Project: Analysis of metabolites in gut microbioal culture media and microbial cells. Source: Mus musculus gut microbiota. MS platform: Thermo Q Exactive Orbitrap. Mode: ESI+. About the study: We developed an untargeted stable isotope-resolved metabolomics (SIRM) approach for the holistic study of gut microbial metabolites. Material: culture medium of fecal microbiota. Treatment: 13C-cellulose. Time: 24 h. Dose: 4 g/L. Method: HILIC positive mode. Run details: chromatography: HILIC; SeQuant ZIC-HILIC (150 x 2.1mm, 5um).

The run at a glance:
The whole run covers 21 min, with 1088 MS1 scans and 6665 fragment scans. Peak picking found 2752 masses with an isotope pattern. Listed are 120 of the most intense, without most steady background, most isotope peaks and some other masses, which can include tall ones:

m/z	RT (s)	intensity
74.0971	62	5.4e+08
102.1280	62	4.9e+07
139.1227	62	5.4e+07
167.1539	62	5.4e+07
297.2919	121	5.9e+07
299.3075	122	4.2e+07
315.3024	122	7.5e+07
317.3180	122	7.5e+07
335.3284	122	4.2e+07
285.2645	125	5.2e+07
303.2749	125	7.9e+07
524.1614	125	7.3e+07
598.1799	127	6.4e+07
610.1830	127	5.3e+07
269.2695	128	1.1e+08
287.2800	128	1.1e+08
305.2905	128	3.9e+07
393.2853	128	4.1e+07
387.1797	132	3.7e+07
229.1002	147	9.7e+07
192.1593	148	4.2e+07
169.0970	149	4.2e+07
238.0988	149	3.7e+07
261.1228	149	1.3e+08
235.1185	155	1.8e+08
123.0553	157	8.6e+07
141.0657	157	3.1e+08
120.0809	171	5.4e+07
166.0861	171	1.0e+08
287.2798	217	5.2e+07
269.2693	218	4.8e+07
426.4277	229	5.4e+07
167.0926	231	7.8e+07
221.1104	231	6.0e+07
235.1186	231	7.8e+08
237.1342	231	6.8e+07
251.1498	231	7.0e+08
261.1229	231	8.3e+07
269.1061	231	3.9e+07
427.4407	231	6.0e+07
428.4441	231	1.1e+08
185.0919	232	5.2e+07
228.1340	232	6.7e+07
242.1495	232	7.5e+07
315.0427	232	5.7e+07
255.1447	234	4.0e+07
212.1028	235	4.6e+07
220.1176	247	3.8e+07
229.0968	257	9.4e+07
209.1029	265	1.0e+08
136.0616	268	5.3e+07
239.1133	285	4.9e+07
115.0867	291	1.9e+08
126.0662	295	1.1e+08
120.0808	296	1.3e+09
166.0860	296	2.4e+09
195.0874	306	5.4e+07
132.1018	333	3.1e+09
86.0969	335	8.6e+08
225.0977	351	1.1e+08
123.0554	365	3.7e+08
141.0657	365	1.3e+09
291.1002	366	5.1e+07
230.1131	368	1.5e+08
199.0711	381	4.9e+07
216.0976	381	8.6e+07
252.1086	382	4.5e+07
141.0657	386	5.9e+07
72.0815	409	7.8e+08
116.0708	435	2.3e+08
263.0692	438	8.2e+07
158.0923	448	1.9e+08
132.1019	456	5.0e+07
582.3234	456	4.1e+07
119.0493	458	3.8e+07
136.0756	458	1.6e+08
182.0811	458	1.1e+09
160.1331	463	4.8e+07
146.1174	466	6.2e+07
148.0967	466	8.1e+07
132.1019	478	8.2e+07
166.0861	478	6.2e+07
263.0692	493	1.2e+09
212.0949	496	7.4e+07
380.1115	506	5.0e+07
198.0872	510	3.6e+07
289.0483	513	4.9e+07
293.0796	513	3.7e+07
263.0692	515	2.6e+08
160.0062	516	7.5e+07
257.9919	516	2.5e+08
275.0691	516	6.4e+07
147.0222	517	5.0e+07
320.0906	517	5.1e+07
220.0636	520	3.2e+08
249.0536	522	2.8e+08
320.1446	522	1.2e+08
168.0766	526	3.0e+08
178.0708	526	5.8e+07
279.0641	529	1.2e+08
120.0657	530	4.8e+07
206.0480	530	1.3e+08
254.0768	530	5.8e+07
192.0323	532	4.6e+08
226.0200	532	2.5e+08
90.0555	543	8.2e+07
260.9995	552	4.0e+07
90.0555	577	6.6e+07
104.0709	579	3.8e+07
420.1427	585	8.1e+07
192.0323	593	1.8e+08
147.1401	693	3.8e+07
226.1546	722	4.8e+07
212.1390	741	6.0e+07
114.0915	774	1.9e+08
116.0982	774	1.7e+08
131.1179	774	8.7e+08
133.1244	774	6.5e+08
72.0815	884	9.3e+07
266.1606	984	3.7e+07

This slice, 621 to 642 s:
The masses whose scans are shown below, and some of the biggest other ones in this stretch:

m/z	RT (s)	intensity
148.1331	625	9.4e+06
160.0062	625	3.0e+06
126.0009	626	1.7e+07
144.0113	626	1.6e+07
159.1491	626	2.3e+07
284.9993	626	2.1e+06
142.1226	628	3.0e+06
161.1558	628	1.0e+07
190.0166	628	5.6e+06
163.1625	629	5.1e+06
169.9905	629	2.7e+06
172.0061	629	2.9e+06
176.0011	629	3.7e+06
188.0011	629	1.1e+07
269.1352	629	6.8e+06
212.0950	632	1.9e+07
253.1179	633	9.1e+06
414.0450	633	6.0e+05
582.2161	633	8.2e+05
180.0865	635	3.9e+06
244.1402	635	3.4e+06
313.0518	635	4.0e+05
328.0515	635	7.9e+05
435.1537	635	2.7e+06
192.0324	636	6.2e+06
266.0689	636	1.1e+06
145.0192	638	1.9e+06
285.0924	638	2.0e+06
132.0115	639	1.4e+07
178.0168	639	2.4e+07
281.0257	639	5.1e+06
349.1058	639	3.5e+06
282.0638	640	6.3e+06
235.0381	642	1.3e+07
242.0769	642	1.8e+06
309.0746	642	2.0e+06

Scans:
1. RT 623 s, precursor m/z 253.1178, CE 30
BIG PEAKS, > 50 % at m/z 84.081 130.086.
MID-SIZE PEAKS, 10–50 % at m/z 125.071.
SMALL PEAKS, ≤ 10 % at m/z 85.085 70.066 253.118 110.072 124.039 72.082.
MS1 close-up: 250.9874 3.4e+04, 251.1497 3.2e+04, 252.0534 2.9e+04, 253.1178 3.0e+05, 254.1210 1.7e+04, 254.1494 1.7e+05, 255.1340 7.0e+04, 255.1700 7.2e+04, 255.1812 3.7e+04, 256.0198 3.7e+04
Composition C12H17N2O4+; not identified further. Estimated probability 0.97. Class: Carboxylic acids and derivatives.
Chance of each structure for C12H16N2O4 [M+H]+:
- NC(CCCC[n+]1cccc(C(=O)[O-])c1)C(=O)O (in silico): 17%
- NC(CCCCNC1=CC(=O)C(=O)C=C1)C(=O)O (in silico): 4%
- something else: 79%
Assigned peaks:
- 70.066 = C4H8N+
- 72.082 = C4H10N+
- 84.081 = C5H10N+
- 124.039 = C6H6NO2+
- 125.071 = C6H9N2O+
- 130.086 = C6H12NO2+
- 253.118 = C12H17N2O4+ precursor

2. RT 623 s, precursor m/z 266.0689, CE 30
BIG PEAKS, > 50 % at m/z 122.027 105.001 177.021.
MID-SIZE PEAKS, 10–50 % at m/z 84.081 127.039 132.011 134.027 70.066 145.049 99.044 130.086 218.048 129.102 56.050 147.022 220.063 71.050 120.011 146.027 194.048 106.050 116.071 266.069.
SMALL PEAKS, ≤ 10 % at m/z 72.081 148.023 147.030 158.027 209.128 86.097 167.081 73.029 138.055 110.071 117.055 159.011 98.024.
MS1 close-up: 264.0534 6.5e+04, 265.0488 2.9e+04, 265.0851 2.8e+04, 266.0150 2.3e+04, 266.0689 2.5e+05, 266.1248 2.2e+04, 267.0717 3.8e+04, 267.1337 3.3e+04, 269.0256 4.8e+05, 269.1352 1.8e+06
Ion C9H16NO6S+, likely [M+H]+ of C9H15NO6S; structure open. Estimated probability 0.79. Class: Carboxylic acids and derivatives.
Assigned peaks:
- 56.050 = C3H6N+
- 70.066 = C4H8N+
- 71.050 = C4H7O+
- 72.081 = C4H10N+
- 73.029 = C3H5O2+
- 84.081 = C5H10N+
- 86.097 = C5H12N+
- 98.024 = C4H4NO2+
- 99.044 = C5H7O2+
- 105.001 = C3H5O2S+
- 106.050 = C3H8NO3+
- 116.071 = C5H10NO2+
- 117.055 = C5H9O3+
- 120.011 = C3H6NO2S+
- 122.027 = C3H8NO2S+
- 127.039 = C6H7O3+
- 130.086 = C6H12NO2+
- 132.011 = C4H6NO2S+
- 134.027 = C4H8NO2S+
- 138.055 = C7H8NO2+
- 145.049 = C6H9O4+
- 146.027 = C5H8NO2S+
- 148.023 = C8H6NS+
- 158.027 = C6H8NO2S+
- 159.011 = C6H7O3S+
- 177.021 = C6H9O4S+ (loss of C3H7NO2)
- 194.048 = C6H12NO4S+ (loss of C3H4O2)
- 218.048 = C8H12NO4S+ (loss of CH4O2)
- 220.063 = C8H14NO4S+ (loss of CH2O2)
- 266.069 = C9H16NO6S+ precursor

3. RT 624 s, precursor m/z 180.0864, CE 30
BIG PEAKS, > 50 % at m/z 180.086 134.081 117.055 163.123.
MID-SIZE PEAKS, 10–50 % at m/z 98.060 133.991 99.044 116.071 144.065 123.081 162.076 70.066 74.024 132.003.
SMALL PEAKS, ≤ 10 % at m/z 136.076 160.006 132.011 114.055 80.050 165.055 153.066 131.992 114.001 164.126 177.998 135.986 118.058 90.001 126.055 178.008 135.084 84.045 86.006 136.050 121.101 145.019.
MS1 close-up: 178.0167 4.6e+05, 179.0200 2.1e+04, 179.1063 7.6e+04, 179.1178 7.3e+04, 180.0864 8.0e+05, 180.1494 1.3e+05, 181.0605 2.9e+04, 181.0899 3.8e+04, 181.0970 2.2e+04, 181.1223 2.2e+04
Ion C6H14NO5+, likely [M+H]+ of C6H13NO5; structure open. Estimated probability 1.00.
Assigned peaks:
- 70.066 = C4H8N+
- 74.024 = C2H4NO2+
- 80.050 = C5H6N+
- 84.045 = C4H6NO+
- 98.060 = C5H8NO+
- 99.044 = C5H7O2+
- 114.055 = C5H8NO2+
- 116.071 = C5H10NO2+ (loss of CH2O2 + H2O)
- 117.055 = C5H9O3+ (loss of CH5NO2)
- 126.055 = C6H8NO2+ (loss of 3 H2O)
- 134.081 = C5H12NO3+ (loss of CH2O2)
- 144.065 = C6H10NO3+ (loss of 2 H2O)
- 162.076 = C6H12NO4+ (loss of H2O)
- 180.086 = C6H14NO5+ precursor

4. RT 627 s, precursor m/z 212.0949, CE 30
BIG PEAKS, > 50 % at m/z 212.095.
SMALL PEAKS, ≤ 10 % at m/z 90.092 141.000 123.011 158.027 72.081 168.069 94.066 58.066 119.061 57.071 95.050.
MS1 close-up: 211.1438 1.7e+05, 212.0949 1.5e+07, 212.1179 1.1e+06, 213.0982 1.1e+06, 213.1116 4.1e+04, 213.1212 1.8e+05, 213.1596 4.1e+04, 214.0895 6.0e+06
Ion formula probably C7H18NO4S+. Estimated probability 0.78.
Chance of each structure for C7H17NO4S [M+H]+:
- C[N+](C)(CCO)CCCS(=O)(=O)[O-]: 28%
- CCN(CCO)CCCS(=O)(=O)O (in silico): 3%
- something else: 69%
Assigned peaks:
- 57.071 = C4H9+
- 58.066 = C3H8N+
- 72.081 = C4H10N+
- 90.092 = C4H12NO+
- 94.066 = C6H8N+
- 95.050 = C6H7O+
- 123.011 = C3H7O3S+ (loss of C4H11NO)
- 168.069 = C5H14NO3S+ (loss of C2H4O)
- 212.095 = C7H18NO4S+ precursor

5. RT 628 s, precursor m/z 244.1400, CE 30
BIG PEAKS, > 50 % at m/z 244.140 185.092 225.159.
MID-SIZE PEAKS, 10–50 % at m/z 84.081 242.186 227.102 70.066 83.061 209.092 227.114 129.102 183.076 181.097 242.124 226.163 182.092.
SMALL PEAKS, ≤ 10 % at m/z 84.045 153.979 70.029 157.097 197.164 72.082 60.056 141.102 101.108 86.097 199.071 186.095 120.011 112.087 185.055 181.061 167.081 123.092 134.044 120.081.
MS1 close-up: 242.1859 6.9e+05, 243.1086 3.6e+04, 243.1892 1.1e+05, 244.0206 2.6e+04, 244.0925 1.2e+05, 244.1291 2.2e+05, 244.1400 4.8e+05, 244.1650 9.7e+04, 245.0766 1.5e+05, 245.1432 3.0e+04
Ion formula probably C9H18N5O3+. The call may need more than this one scan. Estimated probability 0.74. The spectrum may be mixed.
Assigned peaks:
- 70.029 = C3H4NO+
- 70.066 = C4H8N+
- 72.082 = C4H10N+
- 83.061 = C4H7N2+
- 84.045 = C4H6NO+
- 84.081 = C5H10N+
- 86.097 = C5H12N+
- 101.108 = C5H13N2+
- 112.087 = C5H10N3+
- 123.092 = C7H11N2+
- 129.102 = C6H13N2O+
- 141.102 = C7H13N2O+
- 157.097 = C7H13N2O2+ (loss of C2H5N3O)
- 167.081 = C8H11N2O2+ (loss of CH7N3O)
- 182.092 = C8H12N3O2+ (loss of CH6N2O)
- 183.076 = C8H11N2O3+ (loss of CH7N3)
- 185.092 = C8H13N2O3+ (loss of CH5N3)
- 227.114 = C9H15N4O3+ (loss of NH3)
- 244.140 = C9H18N5O3+ precursor

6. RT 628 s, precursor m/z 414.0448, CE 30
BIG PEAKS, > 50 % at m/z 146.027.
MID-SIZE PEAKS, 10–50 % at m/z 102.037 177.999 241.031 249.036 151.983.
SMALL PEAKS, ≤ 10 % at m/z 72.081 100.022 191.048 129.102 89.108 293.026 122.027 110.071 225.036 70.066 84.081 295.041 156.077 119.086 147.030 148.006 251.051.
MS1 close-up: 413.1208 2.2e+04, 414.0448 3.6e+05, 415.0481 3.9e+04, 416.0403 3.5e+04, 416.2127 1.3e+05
Tentative formulas, best first: C11H16N3O12S+ 0.32; C14H17N5O4PS2+ 0.16. By mass alone: 156.077 C6H10N3O2+, 129.102 C6H13N2O+, 119.086 C9H11+, 110.071 C5H8N3+, 89.108 C4H13N2+, 84.081 C5H10N+, 72.081 C4H10N+, 70.066 C4H8N+.

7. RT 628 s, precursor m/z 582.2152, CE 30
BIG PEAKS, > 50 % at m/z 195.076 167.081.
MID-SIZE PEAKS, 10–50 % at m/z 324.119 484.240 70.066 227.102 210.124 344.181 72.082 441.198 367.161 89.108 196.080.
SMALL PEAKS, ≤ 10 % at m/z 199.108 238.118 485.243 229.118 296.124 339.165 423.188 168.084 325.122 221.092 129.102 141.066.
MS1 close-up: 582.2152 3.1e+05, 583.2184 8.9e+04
Ion C21H37N5O12P+, likely [M+H]+ of C21H36N5O12P; structure open. Estimated probability 0.90.
Assigned peaks:
- 70.066 = C4H8N+
- 72.082 = C4H10N+
- 89.108 = C4H13N2+
- 129.102 = C6H13N2O+
- 141.066 = C6H9N2O2+
- 167.081 = C8H11N2O2+
- 195.076 = C9H11N2O3+
- 199.108 = C9H15N2O3+
- 210.124 = C10H16N3O2+
- 221.092 = C11H13N2O3+
- 227.102 = C10H15N2O4+
- 229.118 = C10H17N2O4+
- 238.118 = C11H16N3O3+
- 296.124 = C13H18N3O5+
- 324.119 = C14H18N3O6+
- 344.181 = C15H26N3O6+
- 484.240 = C21H34N5O8+ (loss of H3PO4)

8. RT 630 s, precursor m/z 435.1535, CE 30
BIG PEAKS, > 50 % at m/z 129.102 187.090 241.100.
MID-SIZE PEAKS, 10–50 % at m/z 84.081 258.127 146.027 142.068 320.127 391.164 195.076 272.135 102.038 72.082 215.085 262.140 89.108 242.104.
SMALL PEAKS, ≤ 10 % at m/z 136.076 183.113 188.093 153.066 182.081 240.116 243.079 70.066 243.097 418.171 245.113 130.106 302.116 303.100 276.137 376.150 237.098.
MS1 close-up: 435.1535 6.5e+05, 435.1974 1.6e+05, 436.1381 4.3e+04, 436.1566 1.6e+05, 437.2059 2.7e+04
Tentative formulas, best first: C16H27N4O8S+ 0.12. Mass differences fit CO2 to 391.164. By mass alone: 136.076 C8H10NO+, 129.102 C6H13N2O+, 89.108 C4H13N2+, 84.081 C5H10N+, 72.082 C4H10N+, 70.066 C4H8N+. Possible markers: 84.081 (lysine or pipecolate immonium).

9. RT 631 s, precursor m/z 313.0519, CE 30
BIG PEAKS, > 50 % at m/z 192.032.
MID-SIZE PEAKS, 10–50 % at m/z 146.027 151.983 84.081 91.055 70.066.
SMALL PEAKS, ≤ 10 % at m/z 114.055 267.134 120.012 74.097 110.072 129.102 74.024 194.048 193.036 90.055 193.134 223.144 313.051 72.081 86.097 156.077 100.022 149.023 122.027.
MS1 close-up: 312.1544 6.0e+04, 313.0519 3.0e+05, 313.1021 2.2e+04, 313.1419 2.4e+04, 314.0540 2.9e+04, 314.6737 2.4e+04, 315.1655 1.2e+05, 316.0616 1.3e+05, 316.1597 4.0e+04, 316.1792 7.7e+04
[M+H]+ of C9H16N2O6S2; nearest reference CC(NC(CSSCC(N)C(=O)O)C(=O)O)C(=O)O, or a close isomer.
Assigned peaks:
- 74.024 = C2H4NO2+
- 90.055 = C3H8NO2+
- 100.022 = C4H6NS+
- 114.055 = C5H8NO2+
- 120.012 = C3H6NO2S+
- 122.027 = C3H8NO2S+
- 146.027 = C5H8NO2S+
- 151.983 = C3H6NO2S2+
- 192.032 = C6H10NO4S+
- 194.048 = C6H12NO4S+
- 313.051 = C9H17N2O6S2+ precursor

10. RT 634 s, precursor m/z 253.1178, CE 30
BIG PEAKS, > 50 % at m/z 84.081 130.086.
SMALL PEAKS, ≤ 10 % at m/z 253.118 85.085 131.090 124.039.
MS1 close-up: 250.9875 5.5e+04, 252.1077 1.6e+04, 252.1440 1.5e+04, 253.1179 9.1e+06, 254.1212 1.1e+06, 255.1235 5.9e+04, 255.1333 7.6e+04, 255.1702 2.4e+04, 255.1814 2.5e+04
Composition C12H17N2O4+; not identified further. Estimated probability 0.97.
Chance of each structure for C12H16N2O4 [M+H]+:
- NC(CCCC[n+]1cccc(C(=O)[O-])c1)C(=O)O (in silico): 17%
- NC(CCCCNC1=CC(=O)C(=O)C=C1)C(=O)O (in silico): 4%
- something else: 79%
Assigned peaks:
- 84.081 = C5H10N+
- 124.039 = C6H6NO2+
- 130.086 = C6H12NO2+
- 253.118 = C12H17N2O4+ precursor

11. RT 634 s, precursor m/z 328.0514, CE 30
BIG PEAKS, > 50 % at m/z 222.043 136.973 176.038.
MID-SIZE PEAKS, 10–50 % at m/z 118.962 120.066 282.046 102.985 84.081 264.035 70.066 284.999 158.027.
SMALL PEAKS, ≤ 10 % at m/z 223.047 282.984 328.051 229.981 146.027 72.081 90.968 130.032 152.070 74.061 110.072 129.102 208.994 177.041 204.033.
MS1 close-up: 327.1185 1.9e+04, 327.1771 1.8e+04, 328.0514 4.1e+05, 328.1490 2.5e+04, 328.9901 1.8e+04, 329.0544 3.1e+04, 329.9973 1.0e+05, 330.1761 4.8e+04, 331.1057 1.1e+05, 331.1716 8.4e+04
Tentative formulas, best first: C10H18NO7S2+ 0.24. Mass differences fit CH2O2 to 282.046, CH2O2 + H2O to 264.035. By mass alone: 120.066 C4H10NO3+, 110.072 C5H8N3+, 84.081 C5H10N+, 74.061 C3H8NO+, 72.081 C4H10N+, 70.066 C4H8N+.

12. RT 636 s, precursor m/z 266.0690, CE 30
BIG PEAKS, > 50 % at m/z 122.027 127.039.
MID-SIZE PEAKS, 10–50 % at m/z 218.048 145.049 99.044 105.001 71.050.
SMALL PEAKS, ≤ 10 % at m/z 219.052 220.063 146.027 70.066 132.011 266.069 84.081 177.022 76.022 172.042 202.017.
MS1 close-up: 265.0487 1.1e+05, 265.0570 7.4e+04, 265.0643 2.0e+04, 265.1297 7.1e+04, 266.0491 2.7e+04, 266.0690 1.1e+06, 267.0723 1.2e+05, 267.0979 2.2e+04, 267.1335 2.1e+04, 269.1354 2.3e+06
Ion C9H16NO6S+, likely [M+H]+ of C9H15NO6S; structure open. Estimated probability 0.98. Class: Carboxylic acids and derivatives.
Assigned peaks:
- 70.066 = C4H8N+
- 71.050 = C4H7O+
- 76.022 = C2H6NS+
- 84.081 = C5H10N+
- 99.044 = C5H7O2+
- 105.001 = C3H5O2S+
- 122.027 = C3H8NO2S+
- 127.039 = C6H7O3+
- 132.011 = C4H6NO2S+
- 145.049 = C6H9O4+
- 146.027 = C5H8NO2S+
- 172.042 = C7H10NO2S+ (loss of C2H6O4)
- 177.022 = C6H9O4S+ (loss of C3H7NO2)
- 202.017 = C7H8NO4S+
- 218.048 = C8H12NO4S+ (loss of CH4O2)
- 220.063 = C8H14NO4S+ (loss of CH2O2)
- 266.069 = C9H16NO6S+ precursor

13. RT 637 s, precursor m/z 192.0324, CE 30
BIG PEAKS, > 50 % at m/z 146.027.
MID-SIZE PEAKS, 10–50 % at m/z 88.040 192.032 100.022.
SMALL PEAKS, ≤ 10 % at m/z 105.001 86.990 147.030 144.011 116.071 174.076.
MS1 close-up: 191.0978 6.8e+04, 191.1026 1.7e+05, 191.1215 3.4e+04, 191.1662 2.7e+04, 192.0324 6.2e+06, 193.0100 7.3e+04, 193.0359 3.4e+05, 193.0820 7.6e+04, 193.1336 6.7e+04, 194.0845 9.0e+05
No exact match. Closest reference: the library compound, CC(NC(CS)C(=O)O)C(=O)O ([M+H]+ 194.0482), shifted by -2.0157 (-H2). 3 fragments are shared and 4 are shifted. Likely C6H9NO4S, observed as [M+H]+. Reads as two fewer hydrogens (one more ring or double bond). The formula is firmer than the structure.
Assigned peaks:
- 86.990 = C3H3OS+
- 88.040 = C3H6NO2+
- 100.022 = C4H6NS+ (loss of C2H4O4)
- 105.001 = C3H5O2S+ (loss of C3H5NO2)
- 146.027 = C5H8NO2S+ (loss of CH2O2)
- 192.032 = C6H10NO4S+ precursor

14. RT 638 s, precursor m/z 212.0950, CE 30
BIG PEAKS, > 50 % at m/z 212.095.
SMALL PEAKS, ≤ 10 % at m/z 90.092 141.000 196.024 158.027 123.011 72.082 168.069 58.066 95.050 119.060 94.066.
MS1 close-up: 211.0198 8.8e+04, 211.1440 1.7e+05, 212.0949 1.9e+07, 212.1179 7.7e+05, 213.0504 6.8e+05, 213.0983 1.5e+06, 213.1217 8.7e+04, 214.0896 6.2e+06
Ion formula probably C7H18NO4S+. Estimated probability 0.78. Class: Organic sulfonic acids and derivatives.
Chance of each structure for C7H17NO4S [M+H]+:
- C[N+](C)(CCO)CCCS(=O)(=O)[O-]: 28%
- CCN(CCO)CCCS(=O)(=O)O (in silico): 3%
- something else: 69%
Assigned peaks:
- 58.066 = C3H8N+
- 72.082 = C4H10N+
- 90.092 = C4H12NO+
- 94.066 = C6H8N+
- 95.050 = C6H7O+
- 123.011 = C3H7O3S+ (loss of C4H11NO)
- 168.069 = C5H14NO3S+ (loss of C2H4O)
- 212.095 = C7H18NO4S+ precursor

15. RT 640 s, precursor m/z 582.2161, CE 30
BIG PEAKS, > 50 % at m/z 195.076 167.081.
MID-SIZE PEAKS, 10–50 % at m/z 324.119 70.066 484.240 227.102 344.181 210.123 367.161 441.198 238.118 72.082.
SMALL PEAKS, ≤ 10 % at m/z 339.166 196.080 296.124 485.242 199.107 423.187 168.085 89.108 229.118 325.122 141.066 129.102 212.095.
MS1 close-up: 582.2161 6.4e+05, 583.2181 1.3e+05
Ion C21H37N5O12P+, likely [M+H]+ of C21H36N5O12P; structure open. Estimated probability 0.90.
Assigned peaks:
- 70.066 = C4H8N+
- 72.082 = C4H10N+
- 89.108 = C4H13N2+
- 129.102 = C6H13N2O+
- 141.066 = C6H9N2O2+
- 167.081 = C8H11N2O2+
- 195.076 = C9H11N2O3+
- 199.107 = C9H15N2O3+
- 210.123 = C10H16N3O2+
- 227.102 = C10H15N2O4+
- 229.118 = C10H17N2O4+
- 238.118 = C11H16N3O3+
- 296.124 = C13H18N3O5+
- 324.119 = C14H18N3O6+
- 344.181 = C15H26N3O6+
- 484.240 = C21H34N5O8+ (loss of H3PO4)

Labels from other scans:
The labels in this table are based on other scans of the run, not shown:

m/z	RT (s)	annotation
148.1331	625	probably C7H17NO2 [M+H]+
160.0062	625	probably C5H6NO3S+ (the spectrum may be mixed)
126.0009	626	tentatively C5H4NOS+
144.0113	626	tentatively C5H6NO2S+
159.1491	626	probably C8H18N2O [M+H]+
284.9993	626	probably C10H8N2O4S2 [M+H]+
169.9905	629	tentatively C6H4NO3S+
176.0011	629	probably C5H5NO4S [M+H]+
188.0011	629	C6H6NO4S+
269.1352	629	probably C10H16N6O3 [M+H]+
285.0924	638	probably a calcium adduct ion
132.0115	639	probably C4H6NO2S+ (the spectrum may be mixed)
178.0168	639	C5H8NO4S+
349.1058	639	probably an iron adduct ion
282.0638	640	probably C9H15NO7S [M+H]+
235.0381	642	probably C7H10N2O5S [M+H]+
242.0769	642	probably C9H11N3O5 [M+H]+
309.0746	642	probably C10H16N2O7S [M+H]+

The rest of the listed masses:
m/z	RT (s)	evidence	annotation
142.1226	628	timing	probably [M+H-NH3]+ of the molecule that gives 159.1491 (C8H18N2O)
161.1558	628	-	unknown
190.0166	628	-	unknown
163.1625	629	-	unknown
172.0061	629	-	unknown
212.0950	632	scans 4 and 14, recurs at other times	tentatively C7H18NO4S+ (perhaps background, or a peak's tail)
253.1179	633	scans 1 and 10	C12H17N2O4+
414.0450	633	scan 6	unknown
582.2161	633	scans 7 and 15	probably C21H36N5O12P [M+H]+
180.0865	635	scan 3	probably C6H13NO5 [M+H]+
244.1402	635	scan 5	tentatively C9H18N5O3+ (the spectrum may be mixed)
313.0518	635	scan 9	tentatively CC(NC(CSSCC(N)C(=O)O)C(=O)O)C(=O)O or an isomer, C9H16N2O6S2 [M+H]+
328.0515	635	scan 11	unknown
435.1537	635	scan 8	unknown
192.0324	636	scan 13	probably C6H9NO4S [M+H]+
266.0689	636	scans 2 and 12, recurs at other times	probably C9H15NO6S [M+H]+ (perhaps background, or a peak's tail)
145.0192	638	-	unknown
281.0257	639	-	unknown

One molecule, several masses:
- At 626 s, 2 masses probably come from one molecule, C8H18N2O: 159.1491 [M+H]+ and 142.1226 [M+H-NH3]+.